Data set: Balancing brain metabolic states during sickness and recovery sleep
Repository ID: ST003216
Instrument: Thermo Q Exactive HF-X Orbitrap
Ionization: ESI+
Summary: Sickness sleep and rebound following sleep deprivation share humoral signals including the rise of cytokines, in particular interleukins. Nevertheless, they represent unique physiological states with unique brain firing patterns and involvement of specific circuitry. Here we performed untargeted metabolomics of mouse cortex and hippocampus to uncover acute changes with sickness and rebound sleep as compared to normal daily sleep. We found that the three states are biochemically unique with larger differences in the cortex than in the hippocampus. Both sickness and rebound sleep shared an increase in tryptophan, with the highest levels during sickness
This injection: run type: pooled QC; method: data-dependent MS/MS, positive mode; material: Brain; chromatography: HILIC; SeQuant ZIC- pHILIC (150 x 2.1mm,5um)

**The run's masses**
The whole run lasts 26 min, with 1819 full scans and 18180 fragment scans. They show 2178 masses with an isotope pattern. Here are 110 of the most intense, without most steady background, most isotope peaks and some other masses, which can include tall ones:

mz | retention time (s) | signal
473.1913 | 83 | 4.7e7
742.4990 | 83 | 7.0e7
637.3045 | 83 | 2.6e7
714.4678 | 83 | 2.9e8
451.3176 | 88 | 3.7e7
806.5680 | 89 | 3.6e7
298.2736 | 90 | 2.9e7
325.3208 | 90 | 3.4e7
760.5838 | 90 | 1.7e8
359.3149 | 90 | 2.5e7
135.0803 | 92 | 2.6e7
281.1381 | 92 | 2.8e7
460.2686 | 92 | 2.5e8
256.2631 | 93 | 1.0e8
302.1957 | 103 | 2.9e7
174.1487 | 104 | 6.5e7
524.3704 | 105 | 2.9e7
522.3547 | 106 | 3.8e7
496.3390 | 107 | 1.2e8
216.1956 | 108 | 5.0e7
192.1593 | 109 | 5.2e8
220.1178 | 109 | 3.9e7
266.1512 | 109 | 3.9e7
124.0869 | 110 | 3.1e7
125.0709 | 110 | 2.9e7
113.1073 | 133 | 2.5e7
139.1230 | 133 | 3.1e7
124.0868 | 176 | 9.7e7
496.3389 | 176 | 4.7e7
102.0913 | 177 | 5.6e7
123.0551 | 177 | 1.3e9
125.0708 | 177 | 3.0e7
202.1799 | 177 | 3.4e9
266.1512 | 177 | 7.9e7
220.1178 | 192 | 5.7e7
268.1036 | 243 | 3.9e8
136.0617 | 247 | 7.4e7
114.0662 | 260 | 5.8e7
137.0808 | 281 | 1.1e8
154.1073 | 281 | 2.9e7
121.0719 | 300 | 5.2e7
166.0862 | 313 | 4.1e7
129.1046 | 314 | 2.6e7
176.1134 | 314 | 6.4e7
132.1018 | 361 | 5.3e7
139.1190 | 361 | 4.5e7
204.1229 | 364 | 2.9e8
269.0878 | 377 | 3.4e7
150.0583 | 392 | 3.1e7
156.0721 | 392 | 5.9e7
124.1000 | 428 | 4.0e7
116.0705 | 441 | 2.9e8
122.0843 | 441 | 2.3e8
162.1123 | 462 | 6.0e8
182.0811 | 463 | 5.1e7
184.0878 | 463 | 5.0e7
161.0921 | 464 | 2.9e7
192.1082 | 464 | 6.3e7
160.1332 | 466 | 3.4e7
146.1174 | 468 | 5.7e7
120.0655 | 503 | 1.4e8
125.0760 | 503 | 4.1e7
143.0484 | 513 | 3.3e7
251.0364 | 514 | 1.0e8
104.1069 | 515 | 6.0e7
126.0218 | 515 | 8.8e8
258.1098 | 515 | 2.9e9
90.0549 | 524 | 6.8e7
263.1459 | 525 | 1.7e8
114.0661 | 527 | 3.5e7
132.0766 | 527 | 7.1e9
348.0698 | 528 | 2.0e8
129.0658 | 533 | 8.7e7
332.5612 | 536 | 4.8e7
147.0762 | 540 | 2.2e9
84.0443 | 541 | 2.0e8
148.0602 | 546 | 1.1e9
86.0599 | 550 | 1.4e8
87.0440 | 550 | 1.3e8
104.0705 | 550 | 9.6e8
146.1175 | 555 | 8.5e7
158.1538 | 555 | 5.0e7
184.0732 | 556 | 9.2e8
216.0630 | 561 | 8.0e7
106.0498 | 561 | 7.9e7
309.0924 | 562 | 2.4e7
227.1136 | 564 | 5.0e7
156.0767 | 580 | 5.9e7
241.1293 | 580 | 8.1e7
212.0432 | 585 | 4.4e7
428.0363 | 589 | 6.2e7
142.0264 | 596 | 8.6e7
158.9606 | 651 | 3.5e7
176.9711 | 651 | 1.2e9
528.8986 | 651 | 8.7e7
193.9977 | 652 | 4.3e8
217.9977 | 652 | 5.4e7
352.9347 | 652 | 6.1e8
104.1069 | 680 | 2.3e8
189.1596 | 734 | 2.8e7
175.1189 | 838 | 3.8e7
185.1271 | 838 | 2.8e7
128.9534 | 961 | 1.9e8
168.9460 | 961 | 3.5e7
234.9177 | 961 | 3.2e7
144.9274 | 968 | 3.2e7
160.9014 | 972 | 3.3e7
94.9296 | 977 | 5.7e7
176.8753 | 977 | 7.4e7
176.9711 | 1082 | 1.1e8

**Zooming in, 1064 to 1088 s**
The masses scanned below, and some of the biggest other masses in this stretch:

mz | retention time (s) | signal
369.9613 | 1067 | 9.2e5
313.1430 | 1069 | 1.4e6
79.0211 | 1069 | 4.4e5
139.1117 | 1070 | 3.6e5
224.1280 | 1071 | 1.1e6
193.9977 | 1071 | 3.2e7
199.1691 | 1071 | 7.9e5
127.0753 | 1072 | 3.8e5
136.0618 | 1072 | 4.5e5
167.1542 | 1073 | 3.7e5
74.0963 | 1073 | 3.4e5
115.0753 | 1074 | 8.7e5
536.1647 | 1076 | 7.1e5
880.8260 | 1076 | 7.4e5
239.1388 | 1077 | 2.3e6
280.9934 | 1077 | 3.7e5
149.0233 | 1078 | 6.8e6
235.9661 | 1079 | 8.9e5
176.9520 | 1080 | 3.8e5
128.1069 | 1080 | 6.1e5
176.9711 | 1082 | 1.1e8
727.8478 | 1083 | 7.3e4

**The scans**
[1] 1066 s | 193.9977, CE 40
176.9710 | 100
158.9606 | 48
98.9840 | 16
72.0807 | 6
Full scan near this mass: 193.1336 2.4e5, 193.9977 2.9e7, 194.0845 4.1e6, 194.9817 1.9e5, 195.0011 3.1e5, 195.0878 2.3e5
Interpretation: [M+NH4]+ of CH6O6P2, probably Medronic acid, O=P(O)(O)CP(=O)(O)O. Confidence 0.80. Class: Organic phosphonic acids and derivatives.
Possible structures for CH6O6P2 [M+NH4]+ (probability): Medronic acid, O=P(O)(O)CP(=O)(O)O (0.80); something else (0.20)
Peak assignments: 158.9606 CH5O5P2+ (H2O + NH3 lost); 176.9710 CH7O6P2+ (NH3 lost)

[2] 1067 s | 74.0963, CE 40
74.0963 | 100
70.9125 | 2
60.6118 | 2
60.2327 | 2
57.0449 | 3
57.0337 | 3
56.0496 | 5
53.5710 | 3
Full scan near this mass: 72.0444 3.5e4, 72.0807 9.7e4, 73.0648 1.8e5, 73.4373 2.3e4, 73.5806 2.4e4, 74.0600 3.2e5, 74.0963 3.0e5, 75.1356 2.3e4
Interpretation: Composition C4H12N+; not identified further. The spectrum may be mixed.

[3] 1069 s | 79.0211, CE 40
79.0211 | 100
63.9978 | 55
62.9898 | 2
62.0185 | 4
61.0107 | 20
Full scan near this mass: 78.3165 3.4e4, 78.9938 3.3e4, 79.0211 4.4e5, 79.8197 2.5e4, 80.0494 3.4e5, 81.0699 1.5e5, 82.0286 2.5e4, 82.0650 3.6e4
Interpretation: [M+H]+ of C2H6OS; best candidate, uncertain: Dimethyl sulfoxide, C[S+](C)[O-]. Confidence 0.65.
Possible structures for C2H6OS [M+H]+ (probability): Dimethyl sulfoxide, C[S+](C)[O-] (0.65); something else (0.35)
Peak assignments: 61.0107 C2H5S+ (H2O lost); 79.0211 C2H7OS+ precursor

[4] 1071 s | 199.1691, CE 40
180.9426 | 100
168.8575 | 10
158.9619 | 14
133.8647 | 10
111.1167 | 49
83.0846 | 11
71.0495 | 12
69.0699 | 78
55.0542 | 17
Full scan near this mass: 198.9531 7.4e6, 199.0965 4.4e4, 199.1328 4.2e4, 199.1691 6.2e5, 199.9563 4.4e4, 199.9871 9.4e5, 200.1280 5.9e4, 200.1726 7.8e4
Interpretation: Composition C12H23O2+; not identified further. Confidence 0.97. The spectrum may be mixed.
Peak assignments: 55.0542 C4H7+; 69.0699 C5H9+; 71.0495 C4H7O+; 83.0846 C6H11+; 111.1167 C8H15+ (C4H8O2 lost)

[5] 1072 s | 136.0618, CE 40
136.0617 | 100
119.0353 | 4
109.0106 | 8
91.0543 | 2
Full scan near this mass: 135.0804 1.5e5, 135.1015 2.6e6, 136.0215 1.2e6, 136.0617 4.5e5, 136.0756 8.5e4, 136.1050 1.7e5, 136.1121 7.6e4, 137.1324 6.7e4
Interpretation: Composition C5H6N5+; not identified further. The spectrum may be mixed.

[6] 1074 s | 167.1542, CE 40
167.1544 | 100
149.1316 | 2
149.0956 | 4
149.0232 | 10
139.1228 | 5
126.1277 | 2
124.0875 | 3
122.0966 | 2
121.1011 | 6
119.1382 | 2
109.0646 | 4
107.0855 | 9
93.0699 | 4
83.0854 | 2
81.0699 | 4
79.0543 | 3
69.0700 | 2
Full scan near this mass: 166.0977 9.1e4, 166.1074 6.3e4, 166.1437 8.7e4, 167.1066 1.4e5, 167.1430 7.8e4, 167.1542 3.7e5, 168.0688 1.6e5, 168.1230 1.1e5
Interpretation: Composition C10H19N2+; not identified further. Confidence 0.96.
Peak assignments: 69.0700 C5H9+ (C5H10N2 lost); 79.0543 C6H7+ (C4H12N2 lost); 81.0699 C6H9+ (C4H10N2 lost); 83.0854 C6H11+ (C4H8N2 lost); 93.0699 C7H9+ (C3H10N2 lost); 107.0855 C8H11+ (C2H8N2 lost); 121.1011 C9H13+ (CH6N2 lost); 122.0966 C8H12N+ (C2H7N lost); 126.1277 C8H16N+ (C2H3N lost); 139.1228 C8H15N2+ (C2H4 lost); 167.1544 C10H19N2+ precursor

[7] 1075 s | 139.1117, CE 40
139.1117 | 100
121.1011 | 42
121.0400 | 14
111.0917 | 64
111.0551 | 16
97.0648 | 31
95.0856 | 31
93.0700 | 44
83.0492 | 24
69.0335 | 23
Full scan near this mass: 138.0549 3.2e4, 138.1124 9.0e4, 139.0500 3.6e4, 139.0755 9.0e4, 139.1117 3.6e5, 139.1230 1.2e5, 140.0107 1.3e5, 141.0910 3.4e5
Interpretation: Composition C9H15O+; not identified further. Confidence 1.00. Class: Organooxygen compounds.
Possible structures for C9H14O [M+H]+ (probability): Isophorone, CC1=CC(=O)CC(C)(C)C1 (0.29); 3,4,5-trimethylcyclohex-2-en-1-one, CC1=CC(=O)CC(C)C1C (0.08); 3,6-dimethylcyclohept-2-en-1-one, CC1=CC(=O)CC(C)CC1 (0.04); 5-ethyl-3-methylcyclohex-2-en-1-one, CCC1CC(=O)C=C(C)C1 (0.04); something else (0.55)
Peak assignments: 69.0335 C4H5O+ (C5H10 lost); 83.0492 C5H7O+ (C4H8 lost); 93.0700 C7H9+ (C2H6O lost); 95.0856 C7H11+ (C2H4O lost); 97.0648 C6H9O+ (C3H6 lost); 121.1011 C9H13+ (H2O lost); 139.1117 C9H15O+ precursor

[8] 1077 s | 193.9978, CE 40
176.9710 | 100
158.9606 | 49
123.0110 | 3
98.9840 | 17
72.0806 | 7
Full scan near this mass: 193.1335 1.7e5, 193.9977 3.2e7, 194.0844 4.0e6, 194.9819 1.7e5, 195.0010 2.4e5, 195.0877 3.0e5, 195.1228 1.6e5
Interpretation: [M+NH4]+ of CH6O6P2, probably Medronic acid, O=P(O)(O)CP(=O)(O)O. Confidence 0.80. Class: Organic phosphonic acids and derivatives.
Possible structures for CH6O6P2 [M+NH4]+ (probability): Medronic acid, O=P(O)(O)CP(=O)(O)O (0.80); something else (0.20)
Peak assignments: 158.9606 CH5O5P2+ (H2O + NH3 lost); 176.9710 CH7O6P2+ (NH3 lost)

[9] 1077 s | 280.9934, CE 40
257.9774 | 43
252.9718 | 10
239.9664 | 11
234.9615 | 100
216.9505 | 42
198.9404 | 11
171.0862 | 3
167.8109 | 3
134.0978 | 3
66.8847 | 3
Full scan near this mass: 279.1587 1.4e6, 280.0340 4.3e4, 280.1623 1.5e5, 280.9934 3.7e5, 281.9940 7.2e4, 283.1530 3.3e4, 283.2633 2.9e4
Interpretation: Likely inorganic or metal-containing ion. Confidence 0.80.

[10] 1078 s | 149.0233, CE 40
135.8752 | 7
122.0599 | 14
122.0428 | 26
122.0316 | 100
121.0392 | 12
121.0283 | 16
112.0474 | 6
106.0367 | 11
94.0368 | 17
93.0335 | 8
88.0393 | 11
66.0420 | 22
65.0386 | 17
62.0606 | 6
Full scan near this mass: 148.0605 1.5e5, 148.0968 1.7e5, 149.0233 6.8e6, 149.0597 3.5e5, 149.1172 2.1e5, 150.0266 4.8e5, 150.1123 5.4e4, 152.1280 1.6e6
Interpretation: Tentative composition C8H5O3+. Some main peaks are unassigned, so the spectrum may be mixed.

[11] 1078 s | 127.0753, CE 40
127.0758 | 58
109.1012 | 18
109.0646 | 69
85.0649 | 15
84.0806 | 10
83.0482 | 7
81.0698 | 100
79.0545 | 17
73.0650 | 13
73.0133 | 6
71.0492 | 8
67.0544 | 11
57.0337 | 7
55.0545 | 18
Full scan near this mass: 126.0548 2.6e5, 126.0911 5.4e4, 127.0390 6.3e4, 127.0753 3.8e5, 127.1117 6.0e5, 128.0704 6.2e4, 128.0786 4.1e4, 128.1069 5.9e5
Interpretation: Likely formula C7H10O2 ([M+H]+, ion C7H11O2+). Confidence 0.88. The spectrum may be mixed.
Peak assignments: 55.0545 C4H7+ (C3H4O2 lost); 57.0337 C3H5O+ (C4H6O lost); 67.0544 C5H7+ (C2H4O2 lost); 71.0492 C4H7O+ (C3H4O lost); 73.0650 C4H9O+ (C3H2O lost); 79.0545 C6H7+ (CH4O2 lost); 81.0698 C6H9+ (CH2O2 lost); 83.0482 C5H7O+ (C2H4O lost); 85.0649 C5H9O+ (C2H2O lost); 109.0646 C7H9O+ (H2O lost); 127.0758 C7H11O2+ precursor

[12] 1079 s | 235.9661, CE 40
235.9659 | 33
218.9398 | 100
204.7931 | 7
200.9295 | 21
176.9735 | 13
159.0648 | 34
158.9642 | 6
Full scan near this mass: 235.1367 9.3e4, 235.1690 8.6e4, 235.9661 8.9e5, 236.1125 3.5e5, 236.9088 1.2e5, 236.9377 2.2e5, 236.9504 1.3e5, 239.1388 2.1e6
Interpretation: Likely inorganic or metal-containing ion. Confidence 0.80.

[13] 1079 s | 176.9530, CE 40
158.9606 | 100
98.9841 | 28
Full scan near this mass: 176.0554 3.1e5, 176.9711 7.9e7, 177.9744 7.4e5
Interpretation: Likely inorganic or metal-containing ion. Confidence 0.80. The spectrum may be mixed.

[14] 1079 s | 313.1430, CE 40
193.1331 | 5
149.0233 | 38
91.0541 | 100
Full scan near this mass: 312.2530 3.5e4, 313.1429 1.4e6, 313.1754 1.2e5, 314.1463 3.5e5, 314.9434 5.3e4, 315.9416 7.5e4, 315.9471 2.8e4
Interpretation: Composition C19H21O4+; not identified further. Confidence 1.00. Class: Benzene and substituted derivatives.
Peak assignments: 91.0541 C7H7+; 149.0233 C8H5O3+

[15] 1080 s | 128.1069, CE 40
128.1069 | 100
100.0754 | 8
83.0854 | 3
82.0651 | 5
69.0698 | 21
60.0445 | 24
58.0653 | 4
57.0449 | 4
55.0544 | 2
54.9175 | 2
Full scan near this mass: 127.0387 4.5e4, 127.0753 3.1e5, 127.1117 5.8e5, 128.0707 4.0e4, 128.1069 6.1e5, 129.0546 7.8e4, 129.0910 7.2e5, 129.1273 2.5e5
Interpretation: Composition C7H14NO+; not identified further. Confidence 1.00.
Possible structures for C7H13NO [M+H]+ (probability): N-cyclopentylacetamide, CC(=O)NC1CCCC1 (0.08); 2,4,4-trimethyl-5,6-dihydro-1,3-oxazine, CC1=NC(C)(C)CCO1 (0.04); something else (0.88)
Peak assignments: 55.0544 C4H7+ (C3H7NO lost); 58.0653 C3H8N+ (C4H6O lost); 60.0445 C2H6NO+ (C5H8 lost); 69.0698 C5H9+ (C2H5NO lost); 82.0651 C5H8N+ (C2H6O lost); 83.0854 C6H11+ (CH3NO lost); 100.0754 C5H10NO+ (C2H4 lost); 128.1069 C7H14NO+ precursor

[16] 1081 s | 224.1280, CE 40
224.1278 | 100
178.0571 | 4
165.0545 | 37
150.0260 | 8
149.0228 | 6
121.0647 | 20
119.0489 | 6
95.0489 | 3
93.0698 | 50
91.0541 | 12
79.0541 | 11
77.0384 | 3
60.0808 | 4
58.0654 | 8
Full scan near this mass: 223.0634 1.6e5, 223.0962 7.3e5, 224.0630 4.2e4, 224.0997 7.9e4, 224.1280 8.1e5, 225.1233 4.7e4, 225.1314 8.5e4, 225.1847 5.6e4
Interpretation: Composition C12H18NO3+; not identified further. Confidence 1.00.
Possible structures for C12H18NO3 [M]+ (probability): tyrosine betaine, C[N+](C)(C)C(Cc1ccc(O)cc1)C(=O)O (0.10); C[N+](C)(C)CC(OC(=O)O)c1ccccc1 (in silico) (0.05); something else (0.85)
Peak assignments: 58.0654 C3H8N+; 60.0808 C3H10N+; 77.0384 C6H5+; 79.0541 C6H7+; 91.0541 C7H7+; 93.0698 C7H9+; 95.0489 C6H7O+; 119.0489 C8H7O+; 121.0647 C8H9O+; 165.0545 C9H9O3+ (C3H9N lost); 224.1278 C12H18NO3+ precursor

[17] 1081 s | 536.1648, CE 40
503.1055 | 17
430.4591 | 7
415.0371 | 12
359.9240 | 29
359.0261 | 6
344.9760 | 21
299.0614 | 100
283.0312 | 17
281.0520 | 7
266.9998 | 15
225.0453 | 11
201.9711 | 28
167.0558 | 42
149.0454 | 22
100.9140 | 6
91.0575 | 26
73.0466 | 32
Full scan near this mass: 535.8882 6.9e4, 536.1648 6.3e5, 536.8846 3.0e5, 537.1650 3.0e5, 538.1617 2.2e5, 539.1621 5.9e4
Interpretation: Likely siloxane background ion. Confidence 0.95.

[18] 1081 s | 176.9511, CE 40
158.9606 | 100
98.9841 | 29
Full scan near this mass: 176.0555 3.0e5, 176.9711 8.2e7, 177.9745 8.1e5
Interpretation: Likely inorganic or metal-containing ion. Confidence 0.80. The spectrum may be mixed.

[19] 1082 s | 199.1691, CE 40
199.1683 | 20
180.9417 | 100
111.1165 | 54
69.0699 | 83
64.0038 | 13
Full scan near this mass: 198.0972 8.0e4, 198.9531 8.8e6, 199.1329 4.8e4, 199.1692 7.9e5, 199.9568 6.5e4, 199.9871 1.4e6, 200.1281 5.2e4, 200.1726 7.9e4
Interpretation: Composition C12H23O2+; not identified further. Confidence 0.93. The spectrum may be mixed.
Possible structures (probability): CC(C)C(=O)OCC(C)(C)C(O)C(C)C as [M+H-H2O]+ (0.14); 1-Octen-3-yl butyrate, C=CC(CCCCC)OC(=O)CCC as [M+H]+ (0.07); (2,2,3-trimethylcyclopentyl) butanoate, CCCC(=O)OC1CCC(C)C1(C)C as [M+H]+ (0.04); something else (0.75)
Peak assignments: 69.0699 C5H9+; 111.1165 C8H15+ (C4H8O2 lost); 199.1683 C12H23O2+ precursor

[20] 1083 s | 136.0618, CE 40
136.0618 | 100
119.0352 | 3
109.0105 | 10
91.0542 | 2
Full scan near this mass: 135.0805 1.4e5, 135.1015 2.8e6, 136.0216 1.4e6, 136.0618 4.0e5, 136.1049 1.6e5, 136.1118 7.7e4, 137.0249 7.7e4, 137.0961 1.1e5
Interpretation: Composition C5H6N5+; not identified further. The spectrum may be mixed.

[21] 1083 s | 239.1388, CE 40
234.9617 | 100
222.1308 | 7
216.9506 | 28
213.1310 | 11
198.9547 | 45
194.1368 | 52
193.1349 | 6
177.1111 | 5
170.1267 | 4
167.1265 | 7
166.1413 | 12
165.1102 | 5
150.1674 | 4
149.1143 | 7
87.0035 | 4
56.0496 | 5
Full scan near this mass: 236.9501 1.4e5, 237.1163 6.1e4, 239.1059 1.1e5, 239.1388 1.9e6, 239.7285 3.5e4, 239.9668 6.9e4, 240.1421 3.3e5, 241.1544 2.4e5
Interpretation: Tentative composition C12H19N2O3+. This spectrum alone may not be enough to confirm it. Some main peaks are unassigned, so the spectrum may be mixed.

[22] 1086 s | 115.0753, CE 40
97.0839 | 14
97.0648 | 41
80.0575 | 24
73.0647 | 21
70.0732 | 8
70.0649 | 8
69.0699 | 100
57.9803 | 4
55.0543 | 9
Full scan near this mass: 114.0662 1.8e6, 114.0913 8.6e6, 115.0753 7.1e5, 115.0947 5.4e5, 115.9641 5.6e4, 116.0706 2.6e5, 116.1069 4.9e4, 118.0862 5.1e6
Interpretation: Likely formula C6H10O2 ([M+H]+, ion C6H11O2+). Confidence 1.00.
Possible structures for C6H10O2 [M+H]+ (probability): Caprolactone, O=C1CCCCCO1 (0.26); Hexane-2,5-dione, CC(=O)CCC(C)=O (0.04); Gamma-Caprolactone, CCC1CCC(=O)O1 (0.04); 3,4-hexanedione, CCC(=O)C(=O)CC (0.04); something else (0.62)
Peak assignments: 55.0543 C4H7+ (C2H4O2 lost); 69.0699 C5H9+ (CH2O2 lost); 73.0647 C4H9O+ (C2H2O lost); 97.0648 C6H9O+ (H2O lost)

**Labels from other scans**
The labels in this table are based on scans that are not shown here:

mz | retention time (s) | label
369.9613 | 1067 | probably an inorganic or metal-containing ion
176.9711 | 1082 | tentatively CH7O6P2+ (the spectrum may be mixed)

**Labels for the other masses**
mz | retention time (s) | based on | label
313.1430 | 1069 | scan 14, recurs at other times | C19H21O4+ (perhaps background, or a peak's tail)
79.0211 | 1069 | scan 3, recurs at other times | tentatively Dimethyl sulfoxide, C2H6OS [M+H]+, usually a lab contaminant (perhaps background, or a peak's tail)
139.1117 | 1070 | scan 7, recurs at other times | C9H15O+ (perhaps background, or a peak's tail)
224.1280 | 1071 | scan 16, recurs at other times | C12H18NO3+ (perhaps background, or a peak's tail)
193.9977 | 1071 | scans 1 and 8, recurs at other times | likely Medronic acid, CH6O6P2 [M+NH4]+ (perhaps background, or a peak's tail)
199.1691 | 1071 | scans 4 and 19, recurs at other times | C12H23O2+ (the spectrum may be mixed) (perhaps background, or a peak's tail)
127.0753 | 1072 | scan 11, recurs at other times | probably C7H10O2 [M+H]+ (the spectrum may be mixed) (perhaps background, or a peak's tail)
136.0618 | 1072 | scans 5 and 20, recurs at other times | probably C5H6N5+ (the spectrum may be mixed) (perhaps background, or a peak's tail)
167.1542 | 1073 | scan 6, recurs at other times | C10H19N2+ (perhaps background, or a peak's tail)
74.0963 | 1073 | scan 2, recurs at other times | probably C4H12N+ (the spectrum may be mixed) (perhaps background, or a peak's tail)
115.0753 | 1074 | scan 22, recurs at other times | probably C6H10O2 [M+H]+ (perhaps background, or a peak's tail)
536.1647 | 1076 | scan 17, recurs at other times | probably a siloxane background ion (perhaps background, or a peak's tail)
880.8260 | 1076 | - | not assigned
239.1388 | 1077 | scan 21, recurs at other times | tentatively C12H19N2O3+ (the spectrum may be mixed) (perhaps background, or a peak's tail)
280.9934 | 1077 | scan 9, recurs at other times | probably an inorganic or metal-containing ion (perhaps background, or a peak's tail)
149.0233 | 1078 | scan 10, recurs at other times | tentatively C8H5O3+ (the spectrum may be mixed) (perhaps background, or a peak's tail)
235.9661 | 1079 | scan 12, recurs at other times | probably an inorganic or metal-containing ion (perhaps background, or a peak's tail)
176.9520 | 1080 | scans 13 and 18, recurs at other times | probably an inorganic or metal-containing ion (perhaps background, or a peak's tail)
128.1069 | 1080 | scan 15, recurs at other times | C7H14NO+ (perhaps background, or a peak's tail)
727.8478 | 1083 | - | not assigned